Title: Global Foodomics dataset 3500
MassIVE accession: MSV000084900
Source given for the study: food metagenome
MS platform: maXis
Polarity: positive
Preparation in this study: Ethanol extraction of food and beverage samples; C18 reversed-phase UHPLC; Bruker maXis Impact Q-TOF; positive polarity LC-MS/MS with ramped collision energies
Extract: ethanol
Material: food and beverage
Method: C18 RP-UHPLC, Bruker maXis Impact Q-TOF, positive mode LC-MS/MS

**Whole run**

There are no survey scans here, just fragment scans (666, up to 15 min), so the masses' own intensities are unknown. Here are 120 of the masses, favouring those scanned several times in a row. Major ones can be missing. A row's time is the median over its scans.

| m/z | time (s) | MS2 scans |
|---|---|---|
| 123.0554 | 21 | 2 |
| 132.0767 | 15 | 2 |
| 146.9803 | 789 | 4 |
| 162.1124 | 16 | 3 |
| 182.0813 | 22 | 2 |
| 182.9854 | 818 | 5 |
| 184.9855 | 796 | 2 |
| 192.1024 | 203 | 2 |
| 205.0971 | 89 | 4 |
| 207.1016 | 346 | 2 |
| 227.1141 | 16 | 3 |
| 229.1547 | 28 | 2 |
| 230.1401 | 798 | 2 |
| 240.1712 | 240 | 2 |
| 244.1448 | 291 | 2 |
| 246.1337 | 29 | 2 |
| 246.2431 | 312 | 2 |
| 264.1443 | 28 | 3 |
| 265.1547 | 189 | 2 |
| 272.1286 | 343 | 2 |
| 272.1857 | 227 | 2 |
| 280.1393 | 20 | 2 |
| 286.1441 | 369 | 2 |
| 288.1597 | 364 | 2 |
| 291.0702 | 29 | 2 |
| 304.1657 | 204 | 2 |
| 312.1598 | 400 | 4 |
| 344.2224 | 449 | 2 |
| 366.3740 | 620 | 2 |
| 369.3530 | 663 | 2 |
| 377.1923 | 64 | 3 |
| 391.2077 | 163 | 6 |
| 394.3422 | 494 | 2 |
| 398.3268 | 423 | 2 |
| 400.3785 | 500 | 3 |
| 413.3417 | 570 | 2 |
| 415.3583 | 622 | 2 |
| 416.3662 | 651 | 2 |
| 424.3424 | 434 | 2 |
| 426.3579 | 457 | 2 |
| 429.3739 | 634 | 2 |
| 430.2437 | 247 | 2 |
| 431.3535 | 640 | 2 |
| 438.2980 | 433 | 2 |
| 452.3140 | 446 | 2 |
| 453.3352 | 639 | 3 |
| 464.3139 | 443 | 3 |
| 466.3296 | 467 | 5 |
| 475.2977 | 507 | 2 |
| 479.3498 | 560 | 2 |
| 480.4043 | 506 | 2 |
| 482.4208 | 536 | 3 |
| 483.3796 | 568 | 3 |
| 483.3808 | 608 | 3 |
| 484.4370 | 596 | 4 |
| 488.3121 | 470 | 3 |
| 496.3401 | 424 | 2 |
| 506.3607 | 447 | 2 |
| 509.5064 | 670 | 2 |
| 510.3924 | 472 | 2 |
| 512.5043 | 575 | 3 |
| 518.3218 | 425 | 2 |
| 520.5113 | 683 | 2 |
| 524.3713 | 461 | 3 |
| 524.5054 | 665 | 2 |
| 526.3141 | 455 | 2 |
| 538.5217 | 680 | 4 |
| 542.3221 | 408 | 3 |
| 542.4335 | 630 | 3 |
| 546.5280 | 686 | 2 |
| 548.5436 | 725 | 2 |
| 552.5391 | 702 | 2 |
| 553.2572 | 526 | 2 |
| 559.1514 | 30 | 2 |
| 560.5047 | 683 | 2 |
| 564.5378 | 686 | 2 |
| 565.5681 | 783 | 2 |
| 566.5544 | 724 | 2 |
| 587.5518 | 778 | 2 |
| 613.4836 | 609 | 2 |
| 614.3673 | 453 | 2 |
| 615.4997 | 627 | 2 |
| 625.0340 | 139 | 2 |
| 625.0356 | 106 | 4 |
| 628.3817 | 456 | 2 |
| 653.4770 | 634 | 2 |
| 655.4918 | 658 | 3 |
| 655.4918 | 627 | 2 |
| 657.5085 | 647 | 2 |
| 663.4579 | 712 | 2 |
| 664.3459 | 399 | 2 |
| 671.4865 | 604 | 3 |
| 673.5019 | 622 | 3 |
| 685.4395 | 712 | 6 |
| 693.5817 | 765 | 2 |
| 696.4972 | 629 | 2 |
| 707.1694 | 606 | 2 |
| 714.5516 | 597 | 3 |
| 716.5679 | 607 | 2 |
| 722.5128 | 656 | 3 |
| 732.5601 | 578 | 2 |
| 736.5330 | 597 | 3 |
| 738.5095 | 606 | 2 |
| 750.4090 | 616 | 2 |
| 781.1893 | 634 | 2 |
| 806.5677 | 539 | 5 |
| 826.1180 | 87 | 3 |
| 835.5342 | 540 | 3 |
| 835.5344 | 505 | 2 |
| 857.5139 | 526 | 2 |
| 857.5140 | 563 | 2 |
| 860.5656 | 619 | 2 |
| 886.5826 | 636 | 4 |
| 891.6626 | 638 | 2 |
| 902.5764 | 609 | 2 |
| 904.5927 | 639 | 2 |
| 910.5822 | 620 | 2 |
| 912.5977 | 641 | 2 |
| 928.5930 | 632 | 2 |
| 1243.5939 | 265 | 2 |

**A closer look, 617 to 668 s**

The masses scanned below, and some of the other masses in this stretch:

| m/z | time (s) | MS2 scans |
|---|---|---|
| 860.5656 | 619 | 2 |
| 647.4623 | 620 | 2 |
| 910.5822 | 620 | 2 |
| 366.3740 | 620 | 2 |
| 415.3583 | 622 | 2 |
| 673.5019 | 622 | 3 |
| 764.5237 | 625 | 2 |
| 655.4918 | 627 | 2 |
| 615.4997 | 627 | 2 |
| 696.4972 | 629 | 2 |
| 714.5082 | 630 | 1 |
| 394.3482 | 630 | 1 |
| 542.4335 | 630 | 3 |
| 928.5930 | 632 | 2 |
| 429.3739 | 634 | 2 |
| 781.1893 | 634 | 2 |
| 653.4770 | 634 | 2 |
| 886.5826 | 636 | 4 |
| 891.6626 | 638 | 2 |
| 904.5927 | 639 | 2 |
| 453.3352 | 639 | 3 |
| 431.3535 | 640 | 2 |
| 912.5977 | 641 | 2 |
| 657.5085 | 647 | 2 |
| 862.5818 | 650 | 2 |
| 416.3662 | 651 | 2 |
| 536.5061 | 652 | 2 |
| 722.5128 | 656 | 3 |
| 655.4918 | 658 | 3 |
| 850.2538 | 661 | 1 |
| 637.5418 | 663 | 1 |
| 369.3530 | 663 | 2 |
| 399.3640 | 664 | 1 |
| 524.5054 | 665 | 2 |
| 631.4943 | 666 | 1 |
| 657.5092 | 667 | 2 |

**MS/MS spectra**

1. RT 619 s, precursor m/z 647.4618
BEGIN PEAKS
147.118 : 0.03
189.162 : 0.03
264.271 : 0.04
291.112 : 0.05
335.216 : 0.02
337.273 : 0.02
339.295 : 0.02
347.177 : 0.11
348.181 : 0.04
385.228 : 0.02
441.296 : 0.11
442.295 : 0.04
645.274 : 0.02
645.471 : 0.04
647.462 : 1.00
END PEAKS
Composition C42H64O3P+; not identified further. This scan alone may not settle the call.

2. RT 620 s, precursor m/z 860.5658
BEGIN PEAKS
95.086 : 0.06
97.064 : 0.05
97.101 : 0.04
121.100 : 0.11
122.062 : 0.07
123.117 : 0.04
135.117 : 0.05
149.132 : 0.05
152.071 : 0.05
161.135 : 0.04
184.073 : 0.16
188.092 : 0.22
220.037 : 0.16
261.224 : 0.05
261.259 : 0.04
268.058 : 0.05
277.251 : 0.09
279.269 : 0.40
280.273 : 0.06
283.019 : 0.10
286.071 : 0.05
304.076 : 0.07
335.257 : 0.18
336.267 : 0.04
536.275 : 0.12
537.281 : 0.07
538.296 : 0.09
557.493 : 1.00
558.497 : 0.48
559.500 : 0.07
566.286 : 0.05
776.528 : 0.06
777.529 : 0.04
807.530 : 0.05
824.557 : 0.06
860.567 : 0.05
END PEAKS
Tentative composition C45H83NO12P+.
Possible structures for C45H82NO12P [M+H]+ (probability):
- CCC=CCC=CCC=CCCCCCCCC(=O)OC(COC=CCCCCCCCCCCCCCC)COP(=O)(O)OCCNCC1(O)OCC(O)C(O)C1O (in silico) (20%)
- none of these (80%)
Peaks:
- 95.086 C7H11+
- 97.064 C6H9O+
- 97.101 C7H13+
- 123.117 C9H15+
- 135.117 C10H15+
- 149.132 C11H17+
- 152.071 C8H10NO2+
- 184.073 C5H15NO4P+
- 188.092 C8H14NO4+
- 220.037 C7H11NO5P+
- 261.259 C19H33+
- 268.058 C8H15NO7P+
- 279.269 C19H35O+
- 336.267 C17H39NO3P+
- 536.275 C25H45O10P+•
- 557.493 C37H65O3+
- 777.529 C41H78O11P+ (C4H5NO lost)
- 860.567 C45H83NO12P+ (precursor)

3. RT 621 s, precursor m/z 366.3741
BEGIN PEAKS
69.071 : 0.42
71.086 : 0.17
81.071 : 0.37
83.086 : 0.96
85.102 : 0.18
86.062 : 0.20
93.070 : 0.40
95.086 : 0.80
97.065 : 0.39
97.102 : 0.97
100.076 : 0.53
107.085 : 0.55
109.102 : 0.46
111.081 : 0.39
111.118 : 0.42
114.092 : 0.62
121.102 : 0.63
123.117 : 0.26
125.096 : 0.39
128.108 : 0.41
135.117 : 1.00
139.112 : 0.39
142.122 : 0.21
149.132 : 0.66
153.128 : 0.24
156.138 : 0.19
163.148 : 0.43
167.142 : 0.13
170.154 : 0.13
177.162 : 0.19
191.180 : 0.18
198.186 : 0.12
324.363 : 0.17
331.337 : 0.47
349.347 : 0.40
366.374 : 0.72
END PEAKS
Tentatively the lipid FA 24:1 amide (C24H47NO, [M+H]+).
Peaks:
- 69.071 C5H9+
- 71.086 C5H11+
- 81.071 C6H9+
- 83.086 C6H11+
- 85.102 C6H13+
- 93.070 C7H9+
- 95.086 C7H11+
- 97.065 C6H9O+
- 97.102 C7H13+
- 100.076 C5H10NO+
- 107.085 C8H11+
- 109.102 C8H13+
- 111.081 C7H11O+
- 111.118 C8H15+
- 114.092 C6H12NO+
- 121.102 C9H13+
- 123.117 C9H15+
- 125.096 C8H13O+
- 128.108 C7H14NO+
- 135.117 C10H15+
- 139.112 C9H15O+
- 149.132 C11H17+
- 153.128 C10H17O+
- 156.138 C9H18NO+
- 163.148 C12H19+
- 170.154 C10H20NO+ (C14H28 lost)
- 191.180 C14H23+
- 198.186 C12H24NO+ (C12H24 lost)
- 324.363 C22H46N+ (C2H2O lost)
- 331.337 C24H43+ (H2O + NH3 lost)
- 349.347 C24H45O+ (NH3 lost)
- 366.374 C24H48NO+ (precursor)

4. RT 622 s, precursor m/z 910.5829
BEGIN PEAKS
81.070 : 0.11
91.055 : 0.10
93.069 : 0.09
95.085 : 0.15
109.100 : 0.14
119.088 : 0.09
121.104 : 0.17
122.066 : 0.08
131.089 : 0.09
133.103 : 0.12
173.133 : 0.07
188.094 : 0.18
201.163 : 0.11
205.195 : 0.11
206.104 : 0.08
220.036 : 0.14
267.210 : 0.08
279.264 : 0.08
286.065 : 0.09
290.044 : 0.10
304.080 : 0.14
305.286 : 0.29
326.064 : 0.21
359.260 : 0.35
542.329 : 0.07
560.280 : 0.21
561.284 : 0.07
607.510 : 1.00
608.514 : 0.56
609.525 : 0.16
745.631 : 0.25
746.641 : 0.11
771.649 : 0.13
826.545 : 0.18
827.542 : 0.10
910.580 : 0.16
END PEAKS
Tentatively CCC=CCC=CCC=CCC=CCC=CCC=CCCC(=O)OC(COC=CCCCCCCCCCCCCCC)COP(=O)(O)OCCNCC1(O)OCC(O)C(O)C1O or a related isomer (C49H84NO12P, [M+H]+). This scan alone may not settle the call.
Peaks:
- 81.070 C6H9+
- 91.055 C7H7+
- 93.069 C7H9+
- 173.133 C13H17+
- 205.195 C15H25+
- 206.104 C8H16NO5+
- 267.210 C13H32O3P+
- 290.044 C10H13NO7P+
- 304.080 C8H19NO9P+
- 326.064 C10H17NO9P+
- 359.260 C23H35O3+
- 607.510 C41H67O3+
- 910.580 C49H85NO12P+ (precursor)

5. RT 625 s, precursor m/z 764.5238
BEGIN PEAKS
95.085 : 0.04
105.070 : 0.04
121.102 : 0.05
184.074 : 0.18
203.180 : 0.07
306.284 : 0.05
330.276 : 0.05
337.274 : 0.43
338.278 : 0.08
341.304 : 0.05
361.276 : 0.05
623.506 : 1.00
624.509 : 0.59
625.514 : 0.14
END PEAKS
Composition C43H75NO8P+; not identified further.
Peaks:
- 95.085 C7H11+
- 105.070 C8H9+
- 121.102 C9H13+
- 184.074 C5H15NO4P+
- 203.180 C15H23+
- 337.274 C21H37O3+
- 623.506 C41H67O4+ (C2H8NO4P lost)

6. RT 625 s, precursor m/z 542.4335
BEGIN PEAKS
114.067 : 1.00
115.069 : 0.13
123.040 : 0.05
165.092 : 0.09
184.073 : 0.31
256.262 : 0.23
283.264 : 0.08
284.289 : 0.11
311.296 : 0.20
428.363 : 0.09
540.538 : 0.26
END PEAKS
Fragments with one fitting formula: 165.092 C10H13O2+, 114.067 C4H8N3O+. Formula: undetermined. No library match.

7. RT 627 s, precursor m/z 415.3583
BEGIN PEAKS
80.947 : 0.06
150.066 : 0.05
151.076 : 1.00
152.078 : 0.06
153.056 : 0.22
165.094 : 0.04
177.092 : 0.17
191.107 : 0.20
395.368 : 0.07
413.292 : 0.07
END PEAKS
Formula candidates: C28H47O2+, score 0.66. Assuming C28H47O2+: fragments: 191.107 C12H15O2+, 177.092 C11H13O2+, 151.076 C9H11O2+. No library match.

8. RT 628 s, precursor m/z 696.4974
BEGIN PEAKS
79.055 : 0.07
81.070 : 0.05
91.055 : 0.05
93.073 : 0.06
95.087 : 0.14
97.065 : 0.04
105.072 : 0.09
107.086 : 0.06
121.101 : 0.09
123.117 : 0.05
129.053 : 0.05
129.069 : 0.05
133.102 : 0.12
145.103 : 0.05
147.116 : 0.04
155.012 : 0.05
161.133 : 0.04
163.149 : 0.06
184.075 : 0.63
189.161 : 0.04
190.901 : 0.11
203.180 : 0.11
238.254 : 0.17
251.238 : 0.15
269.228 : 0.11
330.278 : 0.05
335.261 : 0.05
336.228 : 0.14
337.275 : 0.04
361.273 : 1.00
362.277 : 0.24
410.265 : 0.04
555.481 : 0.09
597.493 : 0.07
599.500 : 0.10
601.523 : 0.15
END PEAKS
Composition C39H71NO7P+; not identified further.

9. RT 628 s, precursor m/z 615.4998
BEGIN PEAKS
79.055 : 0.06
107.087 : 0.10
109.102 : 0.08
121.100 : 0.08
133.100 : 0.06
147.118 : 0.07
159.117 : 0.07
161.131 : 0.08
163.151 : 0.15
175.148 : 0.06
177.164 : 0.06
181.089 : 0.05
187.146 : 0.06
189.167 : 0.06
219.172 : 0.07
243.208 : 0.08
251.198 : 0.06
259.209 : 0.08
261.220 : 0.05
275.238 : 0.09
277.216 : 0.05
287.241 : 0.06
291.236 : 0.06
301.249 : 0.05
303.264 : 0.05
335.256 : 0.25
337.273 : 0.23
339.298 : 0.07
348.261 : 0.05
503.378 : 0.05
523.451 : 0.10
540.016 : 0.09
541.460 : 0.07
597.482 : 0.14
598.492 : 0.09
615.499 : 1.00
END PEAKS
Tentative composition C39H67O5+.

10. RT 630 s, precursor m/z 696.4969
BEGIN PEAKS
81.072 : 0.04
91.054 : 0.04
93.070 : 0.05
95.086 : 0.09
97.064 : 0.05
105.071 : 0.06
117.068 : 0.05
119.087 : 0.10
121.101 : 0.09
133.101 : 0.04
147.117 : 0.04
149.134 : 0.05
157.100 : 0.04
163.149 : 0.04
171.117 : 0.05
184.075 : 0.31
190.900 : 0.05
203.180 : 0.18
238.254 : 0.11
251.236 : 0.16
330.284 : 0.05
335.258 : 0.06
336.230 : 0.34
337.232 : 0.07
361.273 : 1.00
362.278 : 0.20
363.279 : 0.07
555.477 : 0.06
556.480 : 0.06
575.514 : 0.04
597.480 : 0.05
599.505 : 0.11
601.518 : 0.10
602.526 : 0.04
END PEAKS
Composition C39H71NO7P+; not identified further.

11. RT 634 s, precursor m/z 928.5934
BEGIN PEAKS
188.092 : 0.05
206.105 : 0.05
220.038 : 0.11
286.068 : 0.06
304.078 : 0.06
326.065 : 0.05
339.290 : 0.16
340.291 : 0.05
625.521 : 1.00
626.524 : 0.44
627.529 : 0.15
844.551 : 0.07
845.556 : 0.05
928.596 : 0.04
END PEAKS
Likely formula C49H86NO13P ([M+H]+, ion C49H87NO13P+).
Peaks:
- 188.092 C8H14NO4+
- 220.038 C7H11NO5P+
- 326.065 C10H17NO9P+
- 339.290 C21H39O3+
- 625.521 C41H69O4+
- 844.551 C48H79NO9P+
- 845.556 C45H82O12P+ (C4H5NO lost)
- 928.596 C49H87NO13P+ (precursor)

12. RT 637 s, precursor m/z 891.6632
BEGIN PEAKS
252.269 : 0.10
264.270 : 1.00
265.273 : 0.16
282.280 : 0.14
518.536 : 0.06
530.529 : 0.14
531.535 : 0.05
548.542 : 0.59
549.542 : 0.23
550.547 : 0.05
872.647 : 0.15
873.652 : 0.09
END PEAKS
Tentatively the lipid Hex2Cer 36:1;O2 (C48H91NO13, [M+H]+). What was isolated is the M+1 isotope of that ion.

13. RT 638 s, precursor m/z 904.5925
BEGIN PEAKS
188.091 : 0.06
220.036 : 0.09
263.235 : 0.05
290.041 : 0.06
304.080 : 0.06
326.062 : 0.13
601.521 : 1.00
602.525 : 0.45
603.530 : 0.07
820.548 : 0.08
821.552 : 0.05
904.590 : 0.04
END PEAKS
Composition C47H87NO13P+; not identified further.
Peaks:
- 304.080 C8H19NO9P+
- 601.521 C39H69O4+
- 904.590 C47H87NO13P+ (precursor)

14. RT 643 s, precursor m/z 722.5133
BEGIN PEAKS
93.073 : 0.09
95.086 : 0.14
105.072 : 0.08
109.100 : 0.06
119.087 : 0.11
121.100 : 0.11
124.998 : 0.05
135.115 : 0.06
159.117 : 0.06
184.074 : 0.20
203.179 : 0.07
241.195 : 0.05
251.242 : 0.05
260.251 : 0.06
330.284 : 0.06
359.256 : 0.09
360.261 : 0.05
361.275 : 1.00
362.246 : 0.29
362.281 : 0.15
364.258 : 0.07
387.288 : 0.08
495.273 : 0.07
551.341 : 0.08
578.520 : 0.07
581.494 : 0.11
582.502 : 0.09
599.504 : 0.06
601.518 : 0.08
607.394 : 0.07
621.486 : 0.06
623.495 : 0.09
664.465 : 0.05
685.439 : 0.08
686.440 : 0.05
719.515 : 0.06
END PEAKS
Composition C41H73NO7P+; not identified further. Likely class: Glycerophospholipids.
Peaks:
- 95.086 C7H11+
- 159.117 C12H15+
- 184.074 C5H15NO4P+
- 241.195 C18H25+
- 361.275 C23H37O3+
- 362.246 C18H37NO4P+
- 581.494 C39H65O3+ (C2H8NO4P lost)
- 582.502 C35H69NO3P+ (C6H4O4 lost)
- 599.504 C39H67O4+ (C2H6NO3P lost)

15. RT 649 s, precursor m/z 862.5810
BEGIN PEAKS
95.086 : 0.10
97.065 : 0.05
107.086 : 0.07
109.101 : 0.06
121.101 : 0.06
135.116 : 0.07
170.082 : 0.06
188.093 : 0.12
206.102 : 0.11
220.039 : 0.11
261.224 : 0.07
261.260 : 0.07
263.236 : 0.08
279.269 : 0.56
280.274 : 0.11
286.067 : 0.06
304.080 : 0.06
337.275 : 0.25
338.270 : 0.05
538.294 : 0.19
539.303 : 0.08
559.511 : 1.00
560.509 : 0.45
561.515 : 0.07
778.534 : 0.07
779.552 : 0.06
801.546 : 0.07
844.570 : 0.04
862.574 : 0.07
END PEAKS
Likely formula C45H84NO12P ([M+H]+, ion C45H85NO12P+). Likely class: Glycerophospholipids.
Possible structures for C45H84NO12P [M+H]+ (probability):
- CCCCCC=CCC=CCCCCCCCC(=O)OC(COC=CCCCCCCCCCCCCCC)COP(=O)(O)OCCNCC1(O)OCC(O)C(O)C1O (44%)
- none of these (56%)
Peaks:
- 95.086 C7H11+
- 97.065 C6H9O+
- 107.086 C8H11+
- 109.101 C8H13+
- 121.101 C9H13+
- 170.082 C8H12NO3+
- 188.093 C8H14NO4+
- 279.269 C19H35O+
- 304.080 C8H19NO9P+
- 337.275 C21H37O3+
- 338.270 C20H36NO3+
- 559.511 C37H67O3+
- 844.570 C45H83NO11P+ (H2O lost)
- 862.574 C45H85NO12P+ (precursor)

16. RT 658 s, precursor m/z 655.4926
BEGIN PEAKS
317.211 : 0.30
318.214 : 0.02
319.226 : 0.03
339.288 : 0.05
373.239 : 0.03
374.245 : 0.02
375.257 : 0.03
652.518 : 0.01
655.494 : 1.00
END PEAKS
Likely formula C39H68O6 ([M+Na]+, ion C39H68NaO6+).
Peaks:
- 317.211 C20H29O3+
- 319.226 C18H32NaO3+
- 339.288 C19H40NaO3+
- 373.239 C23H33O4+
- 655.494 C39H68NaO6+ (precursor)

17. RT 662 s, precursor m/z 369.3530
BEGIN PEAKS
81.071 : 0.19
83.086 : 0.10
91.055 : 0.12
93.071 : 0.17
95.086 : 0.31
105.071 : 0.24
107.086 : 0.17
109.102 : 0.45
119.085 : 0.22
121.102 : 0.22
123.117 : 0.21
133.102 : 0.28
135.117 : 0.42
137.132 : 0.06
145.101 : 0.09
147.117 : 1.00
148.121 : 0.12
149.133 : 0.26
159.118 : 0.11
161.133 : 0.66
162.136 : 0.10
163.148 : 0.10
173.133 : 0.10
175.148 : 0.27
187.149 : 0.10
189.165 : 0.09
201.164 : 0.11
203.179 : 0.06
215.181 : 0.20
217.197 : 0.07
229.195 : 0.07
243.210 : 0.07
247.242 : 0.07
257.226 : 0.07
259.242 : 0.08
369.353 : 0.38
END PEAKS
Composition C27H45+; not identified further. Likely class: Steroids and steroid derivatives.
Peaks:
- 81.071 C6H9+
- 83.086 C6H11+
- 91.055 C7H7+
- 93.071 C7H9+
- 95.086 C7H11+
- 105.071 C8H9+
- 107.086 C8H11+
- 109.102 C8H13+
- 119.085 C9H11+
- 121.102 C9H13+
- 123.117 C9H15+
- 133.102 C10H13+
- 135.117 C10H15+
- 137.132 C10H17+
- 145.101 C11H13+
- 147.117 C11H15+
- 149.133 C11H17+
- 159.118 C12H15+
- 161.133 C12H17+
- 163.148 C12H19+
- 173.133 C13H17+ (C14H28 lost)
- 175.148 C13H19+ (C14H26 lost)
- 187.149 C14H19+ (C13H26 lost)
- 189.165 C14H21+ (C13H24 lost)
- 201.164 C15H21+ (C12H24 lost)
- 215.181 C16H23+ (C11H22 lost)
- 229.195 C17H25+ (C10H20 lost)
- 257.226 C19H29+ (C8H16 lost)
- 259.242 C19H31+ (C8H14 lost)
- 369.353 C27H45+ (precursor)

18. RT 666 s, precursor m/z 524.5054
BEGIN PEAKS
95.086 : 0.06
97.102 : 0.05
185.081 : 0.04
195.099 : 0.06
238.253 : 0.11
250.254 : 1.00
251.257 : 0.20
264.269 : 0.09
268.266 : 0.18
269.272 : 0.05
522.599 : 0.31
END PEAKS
Likely formula C33H65NO3 ([M+H]+, ion C33H66NO3+).
Peaks:
- 95.086 C7H11+
- 97.102 C7H13+
- 238.253 C16H32N+
- 250.254 C17H32N+
- 264.269 C18H34N+

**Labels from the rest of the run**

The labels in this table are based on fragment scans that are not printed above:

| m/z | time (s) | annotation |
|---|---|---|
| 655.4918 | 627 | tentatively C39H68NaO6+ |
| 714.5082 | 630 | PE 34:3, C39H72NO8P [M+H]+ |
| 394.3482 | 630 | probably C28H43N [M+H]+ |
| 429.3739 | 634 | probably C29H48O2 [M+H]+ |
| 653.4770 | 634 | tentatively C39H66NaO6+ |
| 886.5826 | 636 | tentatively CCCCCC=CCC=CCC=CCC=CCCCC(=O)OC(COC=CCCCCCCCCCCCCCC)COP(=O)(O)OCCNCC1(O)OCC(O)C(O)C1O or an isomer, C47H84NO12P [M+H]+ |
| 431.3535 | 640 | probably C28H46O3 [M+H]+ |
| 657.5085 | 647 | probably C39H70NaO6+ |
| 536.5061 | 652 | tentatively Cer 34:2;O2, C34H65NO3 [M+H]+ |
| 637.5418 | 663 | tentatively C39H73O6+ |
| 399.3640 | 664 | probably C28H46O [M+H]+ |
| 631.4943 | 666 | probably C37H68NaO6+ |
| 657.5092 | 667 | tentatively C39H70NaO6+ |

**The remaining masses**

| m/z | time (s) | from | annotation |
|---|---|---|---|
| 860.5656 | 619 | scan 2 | tentatively C45H83NO12P+ |
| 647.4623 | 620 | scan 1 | probably C42H64O3P+ |
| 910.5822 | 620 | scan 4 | tentatively CCC=CCC=CCC=CCC=CCC=CCC=CCCC(=O)OC(COC=CCCCCCCCCCCCCCC)COP(=O)(O)OCCNCC1(O)OCC(O)C(O)C1O or an isomer, C49H84NO12P [M+H]+ |
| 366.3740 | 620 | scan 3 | tentatively FA 24:1 amide, C24H47NO [M+H]+, usually a lab contaminant |
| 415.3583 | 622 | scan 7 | unlabelled |
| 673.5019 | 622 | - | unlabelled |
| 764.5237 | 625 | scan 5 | C43H75NO8P+ |
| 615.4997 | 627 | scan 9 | tentatively C39H67O5+ |
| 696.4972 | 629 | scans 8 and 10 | probably C39H71NO7P+ |
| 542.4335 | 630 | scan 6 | unlabelled |
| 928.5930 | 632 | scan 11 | probably C49H86NO13P [M+H]+ |
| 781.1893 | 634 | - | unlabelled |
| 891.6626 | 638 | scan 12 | perhaps an isotope peak of C48H92NO13+ |
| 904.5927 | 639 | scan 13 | C47H87NO13P+ |
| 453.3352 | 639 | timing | probably [M+Na]+ of the molecule that gives 431.3535 (C28H46O3) |
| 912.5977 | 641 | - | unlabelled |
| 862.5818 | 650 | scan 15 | probably C45H84NO12P [M+H]+ |
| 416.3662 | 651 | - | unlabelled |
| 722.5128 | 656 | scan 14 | C41H73NO7P+ |
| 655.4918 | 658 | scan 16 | probably C39H68O6 [M+Na]+ |
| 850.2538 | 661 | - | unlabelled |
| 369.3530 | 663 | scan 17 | C27H45+ |
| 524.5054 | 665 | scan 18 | probably C33H65NO3 [M+H]+ |

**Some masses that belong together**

- At 640 s, 2 masses probably come from one molecule, C28H46O3: 431.3535 [M+H]+ and 453.3352 [M+Na]+.